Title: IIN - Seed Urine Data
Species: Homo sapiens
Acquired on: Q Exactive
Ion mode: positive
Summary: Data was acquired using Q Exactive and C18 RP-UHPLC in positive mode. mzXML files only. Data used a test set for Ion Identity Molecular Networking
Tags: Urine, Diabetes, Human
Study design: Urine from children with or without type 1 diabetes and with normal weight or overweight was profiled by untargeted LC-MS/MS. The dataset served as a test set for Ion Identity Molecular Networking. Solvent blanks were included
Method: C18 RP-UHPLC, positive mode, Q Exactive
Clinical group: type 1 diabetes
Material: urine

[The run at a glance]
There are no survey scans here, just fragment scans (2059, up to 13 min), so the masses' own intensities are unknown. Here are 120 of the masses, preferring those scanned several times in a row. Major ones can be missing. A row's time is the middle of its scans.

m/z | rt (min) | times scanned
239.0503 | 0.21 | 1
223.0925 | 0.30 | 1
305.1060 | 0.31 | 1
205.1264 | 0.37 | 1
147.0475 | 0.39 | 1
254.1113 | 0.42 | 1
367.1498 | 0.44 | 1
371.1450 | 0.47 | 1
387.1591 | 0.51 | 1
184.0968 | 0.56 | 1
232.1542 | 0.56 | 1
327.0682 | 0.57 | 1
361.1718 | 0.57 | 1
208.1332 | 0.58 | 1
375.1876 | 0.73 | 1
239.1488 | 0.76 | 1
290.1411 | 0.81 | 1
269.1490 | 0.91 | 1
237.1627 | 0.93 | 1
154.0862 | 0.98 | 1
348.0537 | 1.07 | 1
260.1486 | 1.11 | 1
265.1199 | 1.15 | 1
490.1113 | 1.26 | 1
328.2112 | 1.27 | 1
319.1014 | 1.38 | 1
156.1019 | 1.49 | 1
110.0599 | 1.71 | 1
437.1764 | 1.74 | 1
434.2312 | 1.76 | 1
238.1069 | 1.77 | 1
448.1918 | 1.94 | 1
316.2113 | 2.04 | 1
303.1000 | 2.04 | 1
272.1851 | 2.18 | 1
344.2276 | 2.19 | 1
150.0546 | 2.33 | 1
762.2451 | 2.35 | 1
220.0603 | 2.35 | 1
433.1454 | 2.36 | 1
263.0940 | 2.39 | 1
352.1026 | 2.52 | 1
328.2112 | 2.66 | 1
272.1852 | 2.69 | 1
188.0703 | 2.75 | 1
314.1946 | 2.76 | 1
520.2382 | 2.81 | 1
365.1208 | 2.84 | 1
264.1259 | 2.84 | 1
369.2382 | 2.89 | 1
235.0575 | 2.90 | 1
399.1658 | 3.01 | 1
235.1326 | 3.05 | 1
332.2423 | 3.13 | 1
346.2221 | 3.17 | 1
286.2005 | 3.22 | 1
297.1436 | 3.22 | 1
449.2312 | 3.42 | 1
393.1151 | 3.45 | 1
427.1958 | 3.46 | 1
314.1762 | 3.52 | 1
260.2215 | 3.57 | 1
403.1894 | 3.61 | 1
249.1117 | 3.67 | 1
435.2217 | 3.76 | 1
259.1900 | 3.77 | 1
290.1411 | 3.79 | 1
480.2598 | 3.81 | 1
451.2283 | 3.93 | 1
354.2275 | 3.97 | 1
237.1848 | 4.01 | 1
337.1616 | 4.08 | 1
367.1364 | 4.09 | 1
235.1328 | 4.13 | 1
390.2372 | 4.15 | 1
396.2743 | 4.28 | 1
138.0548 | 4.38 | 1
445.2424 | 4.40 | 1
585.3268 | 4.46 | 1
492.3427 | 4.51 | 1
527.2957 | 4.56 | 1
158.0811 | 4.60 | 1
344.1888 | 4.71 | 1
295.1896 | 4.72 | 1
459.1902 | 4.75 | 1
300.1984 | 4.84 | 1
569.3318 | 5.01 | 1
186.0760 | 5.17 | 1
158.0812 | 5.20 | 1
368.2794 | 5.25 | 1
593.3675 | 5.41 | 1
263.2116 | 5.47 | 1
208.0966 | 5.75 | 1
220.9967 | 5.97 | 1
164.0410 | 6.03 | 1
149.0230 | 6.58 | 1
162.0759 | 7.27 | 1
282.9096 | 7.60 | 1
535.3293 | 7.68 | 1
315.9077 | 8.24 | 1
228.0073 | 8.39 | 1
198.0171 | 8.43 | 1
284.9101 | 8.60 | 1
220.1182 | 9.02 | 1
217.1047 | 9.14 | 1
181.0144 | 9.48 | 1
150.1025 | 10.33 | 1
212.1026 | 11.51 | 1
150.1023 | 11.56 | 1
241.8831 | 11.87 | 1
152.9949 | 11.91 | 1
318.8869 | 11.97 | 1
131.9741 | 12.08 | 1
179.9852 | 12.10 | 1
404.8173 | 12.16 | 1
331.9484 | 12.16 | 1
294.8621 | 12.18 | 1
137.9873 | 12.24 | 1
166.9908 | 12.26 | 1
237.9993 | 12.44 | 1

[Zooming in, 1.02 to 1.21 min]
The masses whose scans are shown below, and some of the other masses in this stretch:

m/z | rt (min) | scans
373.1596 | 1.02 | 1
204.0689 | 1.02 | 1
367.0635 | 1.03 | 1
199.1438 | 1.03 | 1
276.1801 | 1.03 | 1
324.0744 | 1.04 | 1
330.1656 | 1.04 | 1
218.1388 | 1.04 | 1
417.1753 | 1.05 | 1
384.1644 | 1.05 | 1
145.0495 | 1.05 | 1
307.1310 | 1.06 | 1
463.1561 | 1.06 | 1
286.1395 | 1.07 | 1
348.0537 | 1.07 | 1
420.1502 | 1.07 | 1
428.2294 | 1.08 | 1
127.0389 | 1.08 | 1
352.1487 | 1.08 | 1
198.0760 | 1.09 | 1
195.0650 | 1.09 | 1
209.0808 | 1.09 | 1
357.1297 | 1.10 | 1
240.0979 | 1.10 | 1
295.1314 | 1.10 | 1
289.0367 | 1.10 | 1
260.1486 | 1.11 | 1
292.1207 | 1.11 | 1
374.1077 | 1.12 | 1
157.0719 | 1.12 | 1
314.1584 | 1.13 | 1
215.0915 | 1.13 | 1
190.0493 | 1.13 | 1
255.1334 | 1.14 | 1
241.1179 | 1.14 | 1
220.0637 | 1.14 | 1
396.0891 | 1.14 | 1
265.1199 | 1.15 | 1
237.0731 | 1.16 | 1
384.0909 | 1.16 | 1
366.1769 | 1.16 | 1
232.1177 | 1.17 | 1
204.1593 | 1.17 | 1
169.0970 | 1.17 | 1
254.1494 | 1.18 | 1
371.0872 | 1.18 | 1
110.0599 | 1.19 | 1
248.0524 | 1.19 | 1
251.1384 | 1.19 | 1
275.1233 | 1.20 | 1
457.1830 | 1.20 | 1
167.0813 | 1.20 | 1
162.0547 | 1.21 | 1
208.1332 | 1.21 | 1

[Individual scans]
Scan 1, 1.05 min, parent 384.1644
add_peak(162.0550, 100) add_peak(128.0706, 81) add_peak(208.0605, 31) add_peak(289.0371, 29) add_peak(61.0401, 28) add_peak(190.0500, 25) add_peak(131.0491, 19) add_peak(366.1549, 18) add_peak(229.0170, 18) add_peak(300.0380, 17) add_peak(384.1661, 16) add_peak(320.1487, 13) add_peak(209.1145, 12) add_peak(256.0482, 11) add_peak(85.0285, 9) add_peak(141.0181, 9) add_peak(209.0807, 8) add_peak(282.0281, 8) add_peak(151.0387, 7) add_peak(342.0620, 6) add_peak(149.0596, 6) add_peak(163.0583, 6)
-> Mass differences fit H2O to 366.1549, CH2O2 + H2O to 320.1487. Fragments with one fitting formula: 128.0706 C6H10NO2+, 85.0285 C4H5O2+.

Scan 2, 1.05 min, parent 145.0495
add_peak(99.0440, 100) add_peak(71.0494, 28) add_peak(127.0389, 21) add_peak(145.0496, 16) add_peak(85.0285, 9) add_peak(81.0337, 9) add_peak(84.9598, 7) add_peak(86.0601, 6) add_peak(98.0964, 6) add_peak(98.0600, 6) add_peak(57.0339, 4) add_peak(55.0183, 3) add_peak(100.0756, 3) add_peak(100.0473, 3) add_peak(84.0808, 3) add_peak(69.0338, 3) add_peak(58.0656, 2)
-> Composition C6H9O4+; not identified further.
Annotated peaks: 71.0494 C4H7O+ (loss of C2H2O3); 81.0337 C5H5O+ (loss of CH2O2 + H2O); 85.0285 C4H5O2+ (loss of C2H4O2); 99.0440 C5H7O2+ (loss of CH2O2); 127.0389 C6H7O3+ (loss of H2O); 145.0496 precursor

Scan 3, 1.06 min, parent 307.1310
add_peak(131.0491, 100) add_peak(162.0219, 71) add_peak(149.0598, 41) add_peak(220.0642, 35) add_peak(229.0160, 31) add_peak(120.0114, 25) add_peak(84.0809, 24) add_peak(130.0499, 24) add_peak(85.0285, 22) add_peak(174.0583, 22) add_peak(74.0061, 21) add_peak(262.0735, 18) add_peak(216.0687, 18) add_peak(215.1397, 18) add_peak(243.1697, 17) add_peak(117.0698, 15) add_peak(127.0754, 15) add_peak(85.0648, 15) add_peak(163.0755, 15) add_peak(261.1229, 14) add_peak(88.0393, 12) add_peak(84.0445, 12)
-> Tentative formulas, best first: C12H23N2O5S+, score 0.54. If right, neutral C12H22N2O5S, [M+H]+. Under C12H23N2O5S+: assigned ions: 262.0735 C10H16NO5S+, 243.1697 C12H23N2O3+, 220.0642 C8H14NO4S+, 216.0687 C9H14NO3S+, 215.1397 C10H19N2O3+, 174.0583 C7H12NO2S+, 163.0755 C10H11O2+, 162.0219 C5H8NO3S+, 149.0598 C9H9O2+, 131.0491 C9H7O+, 130.0499 C5H8NO3+, 127.0754 C7H11O2+, 120.0114 C3H6NO2S+, 117.0698 C9H9+, 88.0393 C3H6NO2+, 85.0648 C5H9O+, 85.0285 C4H5O2+, 84.0809 C5H10N+, 84.0445 C4H6NO+, 74.0061 C2H4NS+. Mass differences fit C2H7N to 262.0735, C3H9NO2 to 216.0687.

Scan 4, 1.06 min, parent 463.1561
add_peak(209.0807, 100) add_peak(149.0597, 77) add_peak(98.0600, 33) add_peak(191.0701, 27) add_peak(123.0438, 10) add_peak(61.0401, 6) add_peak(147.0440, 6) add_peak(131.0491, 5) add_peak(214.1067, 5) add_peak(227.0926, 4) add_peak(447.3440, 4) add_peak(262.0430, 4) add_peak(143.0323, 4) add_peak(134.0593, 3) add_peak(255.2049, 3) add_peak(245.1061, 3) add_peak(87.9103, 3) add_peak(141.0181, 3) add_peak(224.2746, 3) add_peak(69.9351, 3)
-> Best ion formula, uncertain: C23H27O10+.
Annotated peaks: 123.0438 C7H7O2+; 131.0491 C9H7O+; 147.0440 C9H7O2+; 149.0597 C9H9O2+; 191.0701 C11H11O3+; 209.0807 C11H13O4+

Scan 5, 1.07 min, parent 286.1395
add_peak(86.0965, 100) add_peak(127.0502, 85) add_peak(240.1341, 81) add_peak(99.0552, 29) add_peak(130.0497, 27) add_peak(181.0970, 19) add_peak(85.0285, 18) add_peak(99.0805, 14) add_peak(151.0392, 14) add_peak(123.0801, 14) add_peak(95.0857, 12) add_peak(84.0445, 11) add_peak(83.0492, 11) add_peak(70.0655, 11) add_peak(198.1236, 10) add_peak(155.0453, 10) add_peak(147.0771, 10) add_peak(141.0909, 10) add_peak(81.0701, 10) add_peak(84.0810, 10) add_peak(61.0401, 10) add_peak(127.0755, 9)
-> Composition C12H20N3O5+; not identified further. Class: Carboxylic acids and derivatives.
Annotated peaks: 70.0655 C4H8N+; 81.0701 C6H9+; 83.0492 C5H7O+; 84.0445 C4H6NO+; 84.0810 C5H10N+; 85.0285 C4H5O2+; 86.0965 C5H12N+; 95.0857 C7H11+; 99.0552 C4H7N2O+; 99.0805 C6H11O+; 123.0801 C8H11O+; 127.0502 C5H7N2O2+; 127.0755 C7H11O2+; 130.0497 C5H8NO3+; 141.0909 C8H13O2+; 147.0771 C5H11N2O3+; 151.0392 C8H7O3+; 155.0453 C6H7N2O3+; 181.0970 C9H13N2O2+; 198.1236 C9H16N3O2+ (loss of C3H4O3); 240.1341 C11H18N3O3+ (loss of CH2O2)

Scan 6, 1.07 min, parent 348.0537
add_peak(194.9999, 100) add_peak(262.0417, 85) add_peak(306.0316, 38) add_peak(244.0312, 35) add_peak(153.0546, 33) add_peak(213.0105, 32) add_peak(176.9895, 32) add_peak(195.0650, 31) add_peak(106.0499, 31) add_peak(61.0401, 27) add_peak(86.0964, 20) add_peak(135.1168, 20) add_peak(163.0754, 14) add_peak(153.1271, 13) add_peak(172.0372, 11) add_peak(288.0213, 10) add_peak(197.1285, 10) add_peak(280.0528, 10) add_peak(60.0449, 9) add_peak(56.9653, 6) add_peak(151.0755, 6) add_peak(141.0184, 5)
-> Fragments with one fitting formula: 153.0546 C8H9O3+, 141.0184 C6H5O4+, 135.1168 C10H15+, 106.0499 C3H8NO3+, 86.0964 C5H12N+, 60.0449 C2H6NO+.

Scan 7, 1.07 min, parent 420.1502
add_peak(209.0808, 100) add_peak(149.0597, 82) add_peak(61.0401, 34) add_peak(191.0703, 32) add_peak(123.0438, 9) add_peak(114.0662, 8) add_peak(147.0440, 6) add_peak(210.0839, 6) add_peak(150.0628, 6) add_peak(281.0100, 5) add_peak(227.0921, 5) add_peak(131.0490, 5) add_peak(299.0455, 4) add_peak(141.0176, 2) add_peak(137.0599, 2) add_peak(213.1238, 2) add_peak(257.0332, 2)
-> C17H26NO11+; most likely C17H22O11 as [M+NH4]+. No structure assigned.
Annotated peaks: 123.0438 C7H7O2+; 131.0490 C9H7O+; 147.0440 C9H7O2+; 149.0597 C9H9O2+; 191.0703 C11H11O3+; 209.0808 C11H13O4+; 227.0921 C11H15O5+
Ranked candidates for C17H22O11 [M+NH4]+: 0.18 O=C(CCC(O)Cc1ccc(O)c(O)c1)OC1OC(C(=O)O)C(O)C(O)C1O; 0.04 O=C(CCC(O)Cc1cc(O)cc(O)c1)OC1OC(C(=O)O)C(O)C(O)C1O; 0.78 other

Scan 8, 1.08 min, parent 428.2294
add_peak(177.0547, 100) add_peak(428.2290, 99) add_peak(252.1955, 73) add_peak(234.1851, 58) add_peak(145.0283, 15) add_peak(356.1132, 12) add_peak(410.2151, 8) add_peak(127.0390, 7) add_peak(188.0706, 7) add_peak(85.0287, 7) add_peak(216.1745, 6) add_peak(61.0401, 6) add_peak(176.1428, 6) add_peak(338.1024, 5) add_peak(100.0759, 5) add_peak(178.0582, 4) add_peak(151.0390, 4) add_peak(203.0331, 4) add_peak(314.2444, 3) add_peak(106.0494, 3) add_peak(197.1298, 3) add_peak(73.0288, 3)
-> Tentative formulas, best first: C21H34NO8+, score 0.44. Fragments with one fitting formula: 127.0390 C6H7O3+, 85.0287 C4H5O2+.

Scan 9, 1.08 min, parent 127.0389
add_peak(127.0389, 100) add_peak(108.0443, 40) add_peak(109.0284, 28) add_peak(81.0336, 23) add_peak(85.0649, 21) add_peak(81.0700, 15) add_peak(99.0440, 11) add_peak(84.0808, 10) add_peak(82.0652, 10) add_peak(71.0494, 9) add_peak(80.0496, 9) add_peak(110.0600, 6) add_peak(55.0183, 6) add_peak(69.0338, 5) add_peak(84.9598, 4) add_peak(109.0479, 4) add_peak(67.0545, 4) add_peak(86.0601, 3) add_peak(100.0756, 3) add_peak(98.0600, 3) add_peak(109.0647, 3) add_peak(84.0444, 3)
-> Mass differences fit H2O to 109.0284, CO to 99.0440, CH2O2 to 81.0336. Fragments with one fitting formula: 109.0284 C6H5O2+, 99.0440 C5H7O2+, 81.0336 C5H5O+, 71.0494 C4H7O+, 69.0338 C4H5O+, 67.0545 C5H7+, 55.0183 C3H3O+.

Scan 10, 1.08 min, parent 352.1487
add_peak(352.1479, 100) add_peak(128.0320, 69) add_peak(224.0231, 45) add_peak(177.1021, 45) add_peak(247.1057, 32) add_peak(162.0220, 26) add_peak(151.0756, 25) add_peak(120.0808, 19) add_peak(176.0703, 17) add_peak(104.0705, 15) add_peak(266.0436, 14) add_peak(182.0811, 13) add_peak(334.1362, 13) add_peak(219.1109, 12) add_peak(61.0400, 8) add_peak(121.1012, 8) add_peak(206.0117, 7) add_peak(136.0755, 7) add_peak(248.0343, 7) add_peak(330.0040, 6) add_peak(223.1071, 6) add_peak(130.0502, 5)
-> C14H23N3NaO6+; most likely C14H23N3O6 as [M+Na]+. No structure assigned.
Annotated peaks: 104.0705 C4H10NO2+; 120.0808 C8H10N+; 121.1012 C9H13+; 128.0320 C3H7NNaO3+; 130.0502 C5H8NO3+; 136.0755 C8H10NO+; 151.0756 C9H11O2+; 176.0703 C10H10NO2+; 177.1021 C10H13N2O+; 182.0811 C9H12NO3+; 219.1109 C10H16N2NaO2+; 223.1071 C11H15N2O3+; 247.1057 C11H16N2NaO3+; 334.1362 C14H21N3NaO5+ (loss of H2O); 352.1479 precursor

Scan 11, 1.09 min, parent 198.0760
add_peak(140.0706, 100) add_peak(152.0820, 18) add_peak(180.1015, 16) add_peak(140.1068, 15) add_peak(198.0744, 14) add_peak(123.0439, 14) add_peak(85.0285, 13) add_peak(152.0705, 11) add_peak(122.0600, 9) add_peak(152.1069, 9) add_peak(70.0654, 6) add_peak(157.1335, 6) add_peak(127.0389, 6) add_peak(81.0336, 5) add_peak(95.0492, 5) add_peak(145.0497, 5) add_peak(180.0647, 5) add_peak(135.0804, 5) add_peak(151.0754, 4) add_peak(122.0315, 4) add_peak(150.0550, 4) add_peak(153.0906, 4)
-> C9H12NO4+; most likely C9H11NO4 as [M+H]+. No structure assigned.
Annotated peaks: 70.0654 C4H8N+; 81.0336 C5H5O+; 85.0285 C4H5O2+; 95.0492 C6H7O+; 122.0600 C7H8NO+ (loss of C2H4O3); 123.0439 C7H7O2+ (loss of C2H5NO2); 127.0389 C6H7O3+ (loss of C3H5NO); 140.0706 C7H10NO2+ (loss of C2H2O2); 145.0497 C6H9O4+ (loss of C3H3N); 150.0550 C8H8NO2+ (loss of CH4O2); 152.0705 C8H10NO2+ (loss of CH2O2); 180.0647 C9H10NO3+ (loss of H2O); 198.0744 precursor

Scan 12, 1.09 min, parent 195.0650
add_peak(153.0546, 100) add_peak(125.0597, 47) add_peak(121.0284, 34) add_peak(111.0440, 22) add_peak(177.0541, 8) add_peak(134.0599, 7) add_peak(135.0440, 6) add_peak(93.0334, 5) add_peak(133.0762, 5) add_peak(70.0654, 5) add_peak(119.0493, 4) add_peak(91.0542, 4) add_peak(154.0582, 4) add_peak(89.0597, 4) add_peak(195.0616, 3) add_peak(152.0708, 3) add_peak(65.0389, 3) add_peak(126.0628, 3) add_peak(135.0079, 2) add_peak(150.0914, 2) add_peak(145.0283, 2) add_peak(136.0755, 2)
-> Composition C10H11O4+; not identified further. A better scan would help confirm this.
Annotated peaks: 91.0542 C7H7+; 93.0334 C6H5O+; 111.0440 C6H7O2+ (loss of C4H4O2); 119.0493 C8H7O+ (loss of C2H4O3); 121.0284 C7H5O2+ (loss of C3H6O2); 125.0597 C7H9O2+ (loss of C3H2O2); 135.0440 C8H7O2+ (loss of C2H4O2); 153.0546 C8H9O3+ (loss of C2H2O); 177.0541 C10H9O3+ (loss of H2O)

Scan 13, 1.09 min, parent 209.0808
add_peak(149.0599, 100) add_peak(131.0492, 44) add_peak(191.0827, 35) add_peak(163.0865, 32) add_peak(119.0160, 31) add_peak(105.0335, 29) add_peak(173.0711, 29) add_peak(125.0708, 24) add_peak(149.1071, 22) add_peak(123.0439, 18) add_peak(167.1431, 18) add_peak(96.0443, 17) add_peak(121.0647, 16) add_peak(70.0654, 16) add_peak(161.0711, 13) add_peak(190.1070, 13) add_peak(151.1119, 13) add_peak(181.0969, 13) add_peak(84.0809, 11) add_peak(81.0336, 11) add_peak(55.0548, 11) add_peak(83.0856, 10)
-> Mass differences fit C2H4O2 to 149.0599. Fragments with one fitting formula: 123.0439 C7H7O2+, 121.0647 C8H9O+, 83.0856 C6H11+, 81.0336 C5H5O+, 70.0654 C4H8N+, 55.0548 C4H7+.

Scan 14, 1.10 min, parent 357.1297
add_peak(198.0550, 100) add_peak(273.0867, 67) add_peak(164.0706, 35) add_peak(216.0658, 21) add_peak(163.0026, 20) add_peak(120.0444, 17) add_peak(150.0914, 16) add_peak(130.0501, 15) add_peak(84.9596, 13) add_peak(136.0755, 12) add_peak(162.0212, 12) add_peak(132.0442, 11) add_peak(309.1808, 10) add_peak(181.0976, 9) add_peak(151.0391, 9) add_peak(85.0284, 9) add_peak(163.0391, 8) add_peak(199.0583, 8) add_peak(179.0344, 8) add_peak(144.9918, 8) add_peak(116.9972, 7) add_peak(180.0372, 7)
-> Reads as calcium adduct ion (CaC11H27NO9+).

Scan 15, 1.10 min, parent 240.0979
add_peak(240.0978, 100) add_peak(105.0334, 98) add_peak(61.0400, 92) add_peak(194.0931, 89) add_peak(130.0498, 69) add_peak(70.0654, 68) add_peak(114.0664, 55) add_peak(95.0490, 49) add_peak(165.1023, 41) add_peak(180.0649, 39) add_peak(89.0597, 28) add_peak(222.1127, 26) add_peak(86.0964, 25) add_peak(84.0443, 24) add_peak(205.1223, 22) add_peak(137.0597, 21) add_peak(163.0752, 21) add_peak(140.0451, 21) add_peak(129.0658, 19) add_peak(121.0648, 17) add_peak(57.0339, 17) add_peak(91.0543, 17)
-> Composition C10H14N3O4+; not identified further.
Annotated peaks: 57.0339 C3H5O+; 70.0654 C4H8N+; 84.0443 C4H6NO+; 89.0597 C4H9O2+; 91.0543 C7H7+; 95.0490 C6H7O+; 105.0334 C7H5O+; 114.0664 C4H8N3O+; 121.0648 C8H9O+; 129.0658 C5H9N2O2+; 130.0498 C5H8NO3+; 137.0597 C8H9O2+; 140.0451 C5H6N3O2+; 165.1023 C9H13N2O+ (loss of CHNO3); 180.0649 C9H10NO3+ (loss of CH4N2O); 194.0931 C9H12N3O2+ (loss of CH2O2); 240.0978 precursor

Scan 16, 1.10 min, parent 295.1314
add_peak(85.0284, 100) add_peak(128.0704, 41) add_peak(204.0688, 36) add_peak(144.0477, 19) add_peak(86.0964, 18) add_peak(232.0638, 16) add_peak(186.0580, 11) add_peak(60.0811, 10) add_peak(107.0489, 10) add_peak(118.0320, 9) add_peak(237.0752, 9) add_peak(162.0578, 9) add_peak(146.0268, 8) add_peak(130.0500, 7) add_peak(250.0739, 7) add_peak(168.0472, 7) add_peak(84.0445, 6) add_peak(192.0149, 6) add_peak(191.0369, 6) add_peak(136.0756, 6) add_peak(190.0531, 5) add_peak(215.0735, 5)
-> Tentative formulas, best first: C11H23N2O5S+, score 0.36. Mass differences fit C3H9NO2 to 204.0688. Fragments with one fitting formula: 136.0756 C8H10NO+, 130.0500 C5H8NO3+, 86.0964 C5H12N+, 85.0284 C4H5O2+, 84.0445 C4H6NO+, 60.0811 C3H10N+.

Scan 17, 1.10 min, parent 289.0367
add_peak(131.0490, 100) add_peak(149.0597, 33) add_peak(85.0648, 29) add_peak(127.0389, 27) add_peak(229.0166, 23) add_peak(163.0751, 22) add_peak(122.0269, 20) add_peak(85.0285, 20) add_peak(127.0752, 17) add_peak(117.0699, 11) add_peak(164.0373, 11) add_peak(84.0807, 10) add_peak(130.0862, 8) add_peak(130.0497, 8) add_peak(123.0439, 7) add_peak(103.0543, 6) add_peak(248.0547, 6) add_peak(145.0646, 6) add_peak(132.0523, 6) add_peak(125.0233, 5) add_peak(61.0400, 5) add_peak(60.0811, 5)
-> Mass differences fit C2H4O2 to 229.0166. Fragments with one fitting formula: 127.0389 C6H7O3+, 125.0233 C6H5O3+, 123.0439 C7H7O2+, 117.0699 C9H9+, 103.0543 C8H7+, 85.0648 C5H9O+, 85.0285 C4H5O2+, 84.0807 C5H10N+.

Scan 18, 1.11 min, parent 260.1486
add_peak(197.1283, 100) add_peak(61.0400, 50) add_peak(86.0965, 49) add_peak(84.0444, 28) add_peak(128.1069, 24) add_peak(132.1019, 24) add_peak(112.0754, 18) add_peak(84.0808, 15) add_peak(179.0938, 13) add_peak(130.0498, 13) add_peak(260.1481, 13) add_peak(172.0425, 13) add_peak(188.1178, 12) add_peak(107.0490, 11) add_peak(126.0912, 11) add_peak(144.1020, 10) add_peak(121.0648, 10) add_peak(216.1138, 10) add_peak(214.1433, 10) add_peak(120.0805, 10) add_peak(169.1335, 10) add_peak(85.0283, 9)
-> C12H22NO5+; most likely C12H21NO5 as [M+H]+. No structure assigned. A better scan would help confirm this.
Annotated peaks: 84.0444 C4H6NO+; 84.0808 C5H10N+; 85.0283 C4H5O2+; 86.0965 C5H12N+; 107.0490 C7H7O+; 112.0754 C6H10NO+; 120.0805 C8H10N+; 121.0648 C8H9O+; 126.0912 C7H12NO+; 128.1069 C7H14NO+; 130.0498 C5H8NO3+; 132.1019 C6H14NO2+; 144.1020 C7H14NO2+; 179.0938 C10H13NO2+•; 214.1433 C11H20NO3+ (loss of CH2O2); 260.1481 precursor

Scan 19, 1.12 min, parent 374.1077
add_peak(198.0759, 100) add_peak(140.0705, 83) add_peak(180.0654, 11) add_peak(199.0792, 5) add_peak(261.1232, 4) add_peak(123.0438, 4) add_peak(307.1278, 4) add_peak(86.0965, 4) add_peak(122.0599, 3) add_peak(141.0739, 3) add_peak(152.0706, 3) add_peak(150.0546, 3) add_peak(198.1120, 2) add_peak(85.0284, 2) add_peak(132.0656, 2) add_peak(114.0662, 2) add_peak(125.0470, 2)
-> C15H20NO10+; most likely C15H19NO10 as [M+H]+. No structure assigned. Class: Organooxygen compounds. A better scan would help confirm this.
Annotated peaks: 140.0705 C7H10NO2+; 180.0654 C9H10NO3+; 198.0759 C9H12NO4+

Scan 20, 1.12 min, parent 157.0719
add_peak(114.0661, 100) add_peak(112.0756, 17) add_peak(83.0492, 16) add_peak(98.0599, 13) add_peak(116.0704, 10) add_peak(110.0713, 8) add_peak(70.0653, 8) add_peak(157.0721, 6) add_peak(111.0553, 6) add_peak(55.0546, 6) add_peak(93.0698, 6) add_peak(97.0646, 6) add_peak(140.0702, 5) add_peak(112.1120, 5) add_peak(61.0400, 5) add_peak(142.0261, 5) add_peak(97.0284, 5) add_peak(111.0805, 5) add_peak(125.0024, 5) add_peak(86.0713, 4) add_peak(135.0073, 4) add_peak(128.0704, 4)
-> Composition C5H9N4O2+; not identified further.
Annotated peaks: 70.0653 C4H8N+ (loss of CHN3O2); 86.0713 C3H8N3+ (loss of C2HNO2); 114.0661 C4H8N3O+ (loss of HNCO); 157.0721 precursor

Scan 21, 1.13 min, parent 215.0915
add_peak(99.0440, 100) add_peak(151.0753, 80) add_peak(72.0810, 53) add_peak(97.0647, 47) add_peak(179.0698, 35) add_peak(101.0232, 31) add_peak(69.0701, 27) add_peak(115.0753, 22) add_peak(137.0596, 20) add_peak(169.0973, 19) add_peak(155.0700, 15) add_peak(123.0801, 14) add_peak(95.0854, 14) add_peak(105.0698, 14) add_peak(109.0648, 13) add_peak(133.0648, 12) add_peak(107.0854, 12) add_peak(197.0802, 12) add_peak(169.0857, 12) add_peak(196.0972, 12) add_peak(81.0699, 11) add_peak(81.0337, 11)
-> C10H15O5+; most likely C10H14O5 as [M+H]+. No structure assigned.
Annotated peaks: 69.0701 C5H9+; 81.0337 C5H5O+; 81.0699 C6H9+; 95.0854 C7H11+; 97.0647 C6H9O+; 99.0440 C5H7O2+; 101.0232 C4H5O3+; 105.0698 C8H9+; 107.0854 C8H11+; 109.0648 C7H9O+; 115.0753 C6H11O2+; 123.0801 C8H11O+ (loss of C2H4O4); 133.0648 C9H9O+; 137.0596 C8H9O2+ (loss of C2H6O3); 151.0753 C9H11O2+ (loss of CH2O2 + H2O); 155.0700 C8H11O3+ (loss of C2H4O2); 169.0857 C9H13O3+ (loss of CH2O2); 179.0698 C10H11O3+ (loss of 2 H2O); 197.0802 C10H13O4+ (loss of H2O)
Ranked candidates for C10H14O5 [M+H]+: 0.21 5-(2-methyl-5-oxooxolan-2-yl)-4-oxopentanoic acid, CC1(CC(=O)CCC(=O)O)CCC(=O)O1; 0.05 O=C1CCC(=O)OC2(O)CCCCC2O1; 0.03 CC1OC(=O)CCC(=O)CC(O)C2OC12; 0.03 CC12CCCC(CCC(=O)O)(O1)C(=O)O2; 0.68 other

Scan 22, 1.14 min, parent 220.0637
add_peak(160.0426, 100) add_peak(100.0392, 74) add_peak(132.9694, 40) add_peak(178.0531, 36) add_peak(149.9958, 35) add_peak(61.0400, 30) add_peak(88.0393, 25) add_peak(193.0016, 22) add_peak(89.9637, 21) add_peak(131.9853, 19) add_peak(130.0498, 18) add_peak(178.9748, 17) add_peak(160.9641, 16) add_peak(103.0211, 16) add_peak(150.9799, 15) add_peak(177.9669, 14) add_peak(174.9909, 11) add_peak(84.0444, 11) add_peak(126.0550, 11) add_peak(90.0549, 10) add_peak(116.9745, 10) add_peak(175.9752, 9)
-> C8H14NO4S+; most likely C8H13NO4S as [M+H]+. No structure assigned.
Annotated peaks: 84.0444 C4H6NO+; 88.0393 C3H6NO2+; 89.9637 CNO2S+; 90.0549 C3H8NO2+; 100.0392 C4H6NO2+; 103.0211 C4H7OS+; 126.0550 C6H8NO2+ (loss of C2H6O2S); 130.0498 C5H8NO3+ (loss of C3H6OS); 160.0426 C6H10NO2S+ (loss of C2H4O2); 178.0531 C6H12NO3S+ (loss of C2H2O)

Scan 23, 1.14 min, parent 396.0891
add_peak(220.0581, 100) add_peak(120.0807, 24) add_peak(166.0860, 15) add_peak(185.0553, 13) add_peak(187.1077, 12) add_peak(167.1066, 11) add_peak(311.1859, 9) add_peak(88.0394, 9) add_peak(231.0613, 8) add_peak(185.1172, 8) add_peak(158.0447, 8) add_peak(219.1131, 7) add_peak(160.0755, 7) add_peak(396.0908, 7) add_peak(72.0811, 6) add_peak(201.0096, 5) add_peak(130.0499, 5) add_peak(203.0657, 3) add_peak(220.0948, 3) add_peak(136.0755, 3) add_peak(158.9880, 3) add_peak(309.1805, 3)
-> Comes out with scan 19, and the two masses fit one molecule, C15H19NO10, as [M+H]+ there and [M+Na]+ here. The ion is then C15H19NNaO10+.
Annotated peaks: 72.0811 C4H10N+; 88.0394 C3H6NO2+; 120.0807 C8H10N+; 130.0499 C5H8NO3+; 158.0447 C6H8NO4+; 160.0755 C10H10NO+; 166.0860 C9H12NO2+; 167.1066 C10H15O2+; 185.1172 C10H17O3+; 220.0581 C9H11NNaO4+; 396.0908 precursor

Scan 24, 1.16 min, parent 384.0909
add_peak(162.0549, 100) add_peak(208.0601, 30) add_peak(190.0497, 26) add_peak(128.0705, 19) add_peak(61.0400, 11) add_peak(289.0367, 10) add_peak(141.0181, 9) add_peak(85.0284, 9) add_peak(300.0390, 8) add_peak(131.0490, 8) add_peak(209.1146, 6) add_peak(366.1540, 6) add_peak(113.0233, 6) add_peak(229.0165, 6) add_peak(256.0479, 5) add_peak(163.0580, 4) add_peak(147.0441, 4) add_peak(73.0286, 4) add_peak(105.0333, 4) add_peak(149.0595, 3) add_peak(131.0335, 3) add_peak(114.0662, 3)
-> C16H18NO10+; most likely C16H17NO10 as [M+H]+. No structure assigned. Class: Organooxygen compounds.
Annotated peaks: 85.0284 C4H5O2+; 113.0233 C5H5O3+; 128.0705 C6H10NO2+; 131.0490 C9H7O+; 141.0181 C6H5O4+; 162.0549 C9H8NO2+; 190.0497 C10H8NO3+; 208.0601 C10H10NO4+

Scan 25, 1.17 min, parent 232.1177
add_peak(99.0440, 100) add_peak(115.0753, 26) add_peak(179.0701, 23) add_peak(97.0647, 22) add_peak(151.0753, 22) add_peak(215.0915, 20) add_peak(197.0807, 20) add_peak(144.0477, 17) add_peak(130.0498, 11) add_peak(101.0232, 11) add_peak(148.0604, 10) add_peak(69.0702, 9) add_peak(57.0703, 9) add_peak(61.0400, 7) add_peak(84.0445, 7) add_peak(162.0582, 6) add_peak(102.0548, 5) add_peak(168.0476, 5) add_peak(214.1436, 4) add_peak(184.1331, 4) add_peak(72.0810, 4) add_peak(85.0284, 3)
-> Comes out with scan 21, and together they fit one molecule, C10H14O5, as [M+H]+ there and [M+NH4]+ here. That would make the ion C10H18NO5+.
Annotated peaks: 57.0703 C4H9+; 69.0702 C5H9+; 97.0647 C6H9O+; 99.0440 C5H7O2+; 101.0232 C4H5O3+; 115.0753 C6H11O2+; 151.0753 C9H11O2+; 179.0701 C10H11O3+ (loss of 2 H2O + NH3); 197.0807 C10H13O4+ (loss of H2O + NH3); 215.0915 C10H15O5+ (loss of NH3)

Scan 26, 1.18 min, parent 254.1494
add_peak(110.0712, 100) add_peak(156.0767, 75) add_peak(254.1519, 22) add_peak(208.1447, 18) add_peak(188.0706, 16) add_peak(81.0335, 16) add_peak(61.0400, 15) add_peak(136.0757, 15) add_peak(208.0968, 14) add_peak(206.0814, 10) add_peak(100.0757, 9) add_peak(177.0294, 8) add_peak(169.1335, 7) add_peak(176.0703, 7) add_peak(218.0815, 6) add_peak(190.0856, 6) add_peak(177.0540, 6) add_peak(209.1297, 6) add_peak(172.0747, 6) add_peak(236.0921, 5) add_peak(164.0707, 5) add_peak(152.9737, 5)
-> C12H19N3O3, [M+H]+: [nH]1cnc(CC(NC(=O)CCCCC)C(=O)O)c1 or an isomer (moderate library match).
Annotated peaks: 100.0757 C5H10NO+; 110.0712 C5H8N3+; 136.0757 C8H10NO+; 156.0767 C6H10N3O2+ (loss of C6H10O); 169.1335 C9H17N2O+ (loss of C3H3NO2); 208.0968 C11H14NO3+ (loss of CH6N2); 208.1447 C11H18N3O+ (loss of CH2O2); 254.1519 precursor

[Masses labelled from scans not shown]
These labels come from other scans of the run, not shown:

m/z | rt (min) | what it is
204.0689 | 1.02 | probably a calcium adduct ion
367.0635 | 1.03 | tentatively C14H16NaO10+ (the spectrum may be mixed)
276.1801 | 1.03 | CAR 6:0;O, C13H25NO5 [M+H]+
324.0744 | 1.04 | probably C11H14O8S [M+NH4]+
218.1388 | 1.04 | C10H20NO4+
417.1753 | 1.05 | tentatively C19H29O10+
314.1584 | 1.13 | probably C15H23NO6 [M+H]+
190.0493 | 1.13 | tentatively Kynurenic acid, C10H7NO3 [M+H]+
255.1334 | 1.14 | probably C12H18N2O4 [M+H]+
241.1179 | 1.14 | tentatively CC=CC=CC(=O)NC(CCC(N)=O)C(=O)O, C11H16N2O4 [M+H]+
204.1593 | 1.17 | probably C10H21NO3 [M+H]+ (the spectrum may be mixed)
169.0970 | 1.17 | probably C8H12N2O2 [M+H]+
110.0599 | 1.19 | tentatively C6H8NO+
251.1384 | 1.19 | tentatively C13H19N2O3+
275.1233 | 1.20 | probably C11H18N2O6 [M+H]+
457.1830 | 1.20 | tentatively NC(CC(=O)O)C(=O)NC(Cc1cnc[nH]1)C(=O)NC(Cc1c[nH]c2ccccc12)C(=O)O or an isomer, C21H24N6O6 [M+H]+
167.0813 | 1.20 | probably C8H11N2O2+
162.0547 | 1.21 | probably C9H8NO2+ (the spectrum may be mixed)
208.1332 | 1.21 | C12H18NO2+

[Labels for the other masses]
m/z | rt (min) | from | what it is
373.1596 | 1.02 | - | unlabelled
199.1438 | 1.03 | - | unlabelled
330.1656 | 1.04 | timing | probably [M+H]+ of the molecule that gives 352.1487 (C14H23N3O6)
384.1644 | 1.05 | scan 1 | unlabelled
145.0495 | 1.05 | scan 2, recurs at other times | C6H9O4+ (perhaps background, or a peak's tail)
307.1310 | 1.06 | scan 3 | unlabelled
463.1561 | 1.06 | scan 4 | tentatively C23H27O10+
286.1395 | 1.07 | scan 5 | C12H20N3O5+
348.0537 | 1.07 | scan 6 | unlabelled
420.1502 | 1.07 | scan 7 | probably C17H22O11 [M+NH4]+
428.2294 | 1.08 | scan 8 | unlabelled
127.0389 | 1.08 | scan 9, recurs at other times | unlabelled (perhaps background, or a peak's tail)
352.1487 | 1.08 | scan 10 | probably C14H23N3O6 [M+Na]+
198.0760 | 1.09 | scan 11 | probably C9H11NO4 [M+H]+
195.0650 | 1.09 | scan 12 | probably C10H11O4+
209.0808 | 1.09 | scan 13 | unlabelled
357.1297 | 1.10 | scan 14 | probably a calcium adduct ion
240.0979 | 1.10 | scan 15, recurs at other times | C10H14N3O4+ (perhaps background, or a peak's tail)
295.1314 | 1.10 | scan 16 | unlabelled
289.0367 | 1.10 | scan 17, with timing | probably [M+H-H2O]+ of the molecule that gives 324.0744 (C11H14O8S)
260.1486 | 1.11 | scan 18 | probably C12H21NO5 [M+H]+
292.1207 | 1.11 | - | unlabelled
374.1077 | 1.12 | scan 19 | probably C15H19NO10 [M+H]+
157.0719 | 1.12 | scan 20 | C5H9N4O2+
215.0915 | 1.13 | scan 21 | probably C10H14O5 [M+H]+
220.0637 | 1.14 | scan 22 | probably C8H13NO4S [M+H]+
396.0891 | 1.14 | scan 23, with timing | probably [M+Na]+ of the molecule that gives 374.1077 (C15H19NO10)
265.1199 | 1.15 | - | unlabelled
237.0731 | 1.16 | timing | probably [M+Na]+ of the molecule that gives 215.0915 (C10H14O5)
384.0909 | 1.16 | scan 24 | probably C16H17NO10 [M+H]+
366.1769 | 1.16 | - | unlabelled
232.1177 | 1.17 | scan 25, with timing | probably [M+NH4]+ of the molecule that gives 215.0915 (C10H14O5)
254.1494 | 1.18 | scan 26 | tentatively CCCCCC(=O)NC(Cc1c[nH]cn1)C(=O)O or an isomer, C12H19N3O3 [M+H]+
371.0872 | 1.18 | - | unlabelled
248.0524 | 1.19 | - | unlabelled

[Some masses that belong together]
- At 1.04 min, 2 masses probably come from one molecule, C11H14O8S: 324.0744 [M+NH4]+ and 289.0367 [M+H-H2O]+.
- At 1.08 min, 2 masses probably come from one molecule, C14H23N3O6: 352.1487 [M+Na]+ and 330.1656 [M+H]+.
- At 1.12 min, 2 masses probably come from one molecule, C15H19NO10: 374.1077 [M+H]+ and 396.0891 [M+Na]+.
- At 1.13 min, 3 masses probably come from one molecule, C10H14O5: 215.0915 [M+H]+, 237.0731 [M+Na]+ and 232.1177 [M+NH4]+.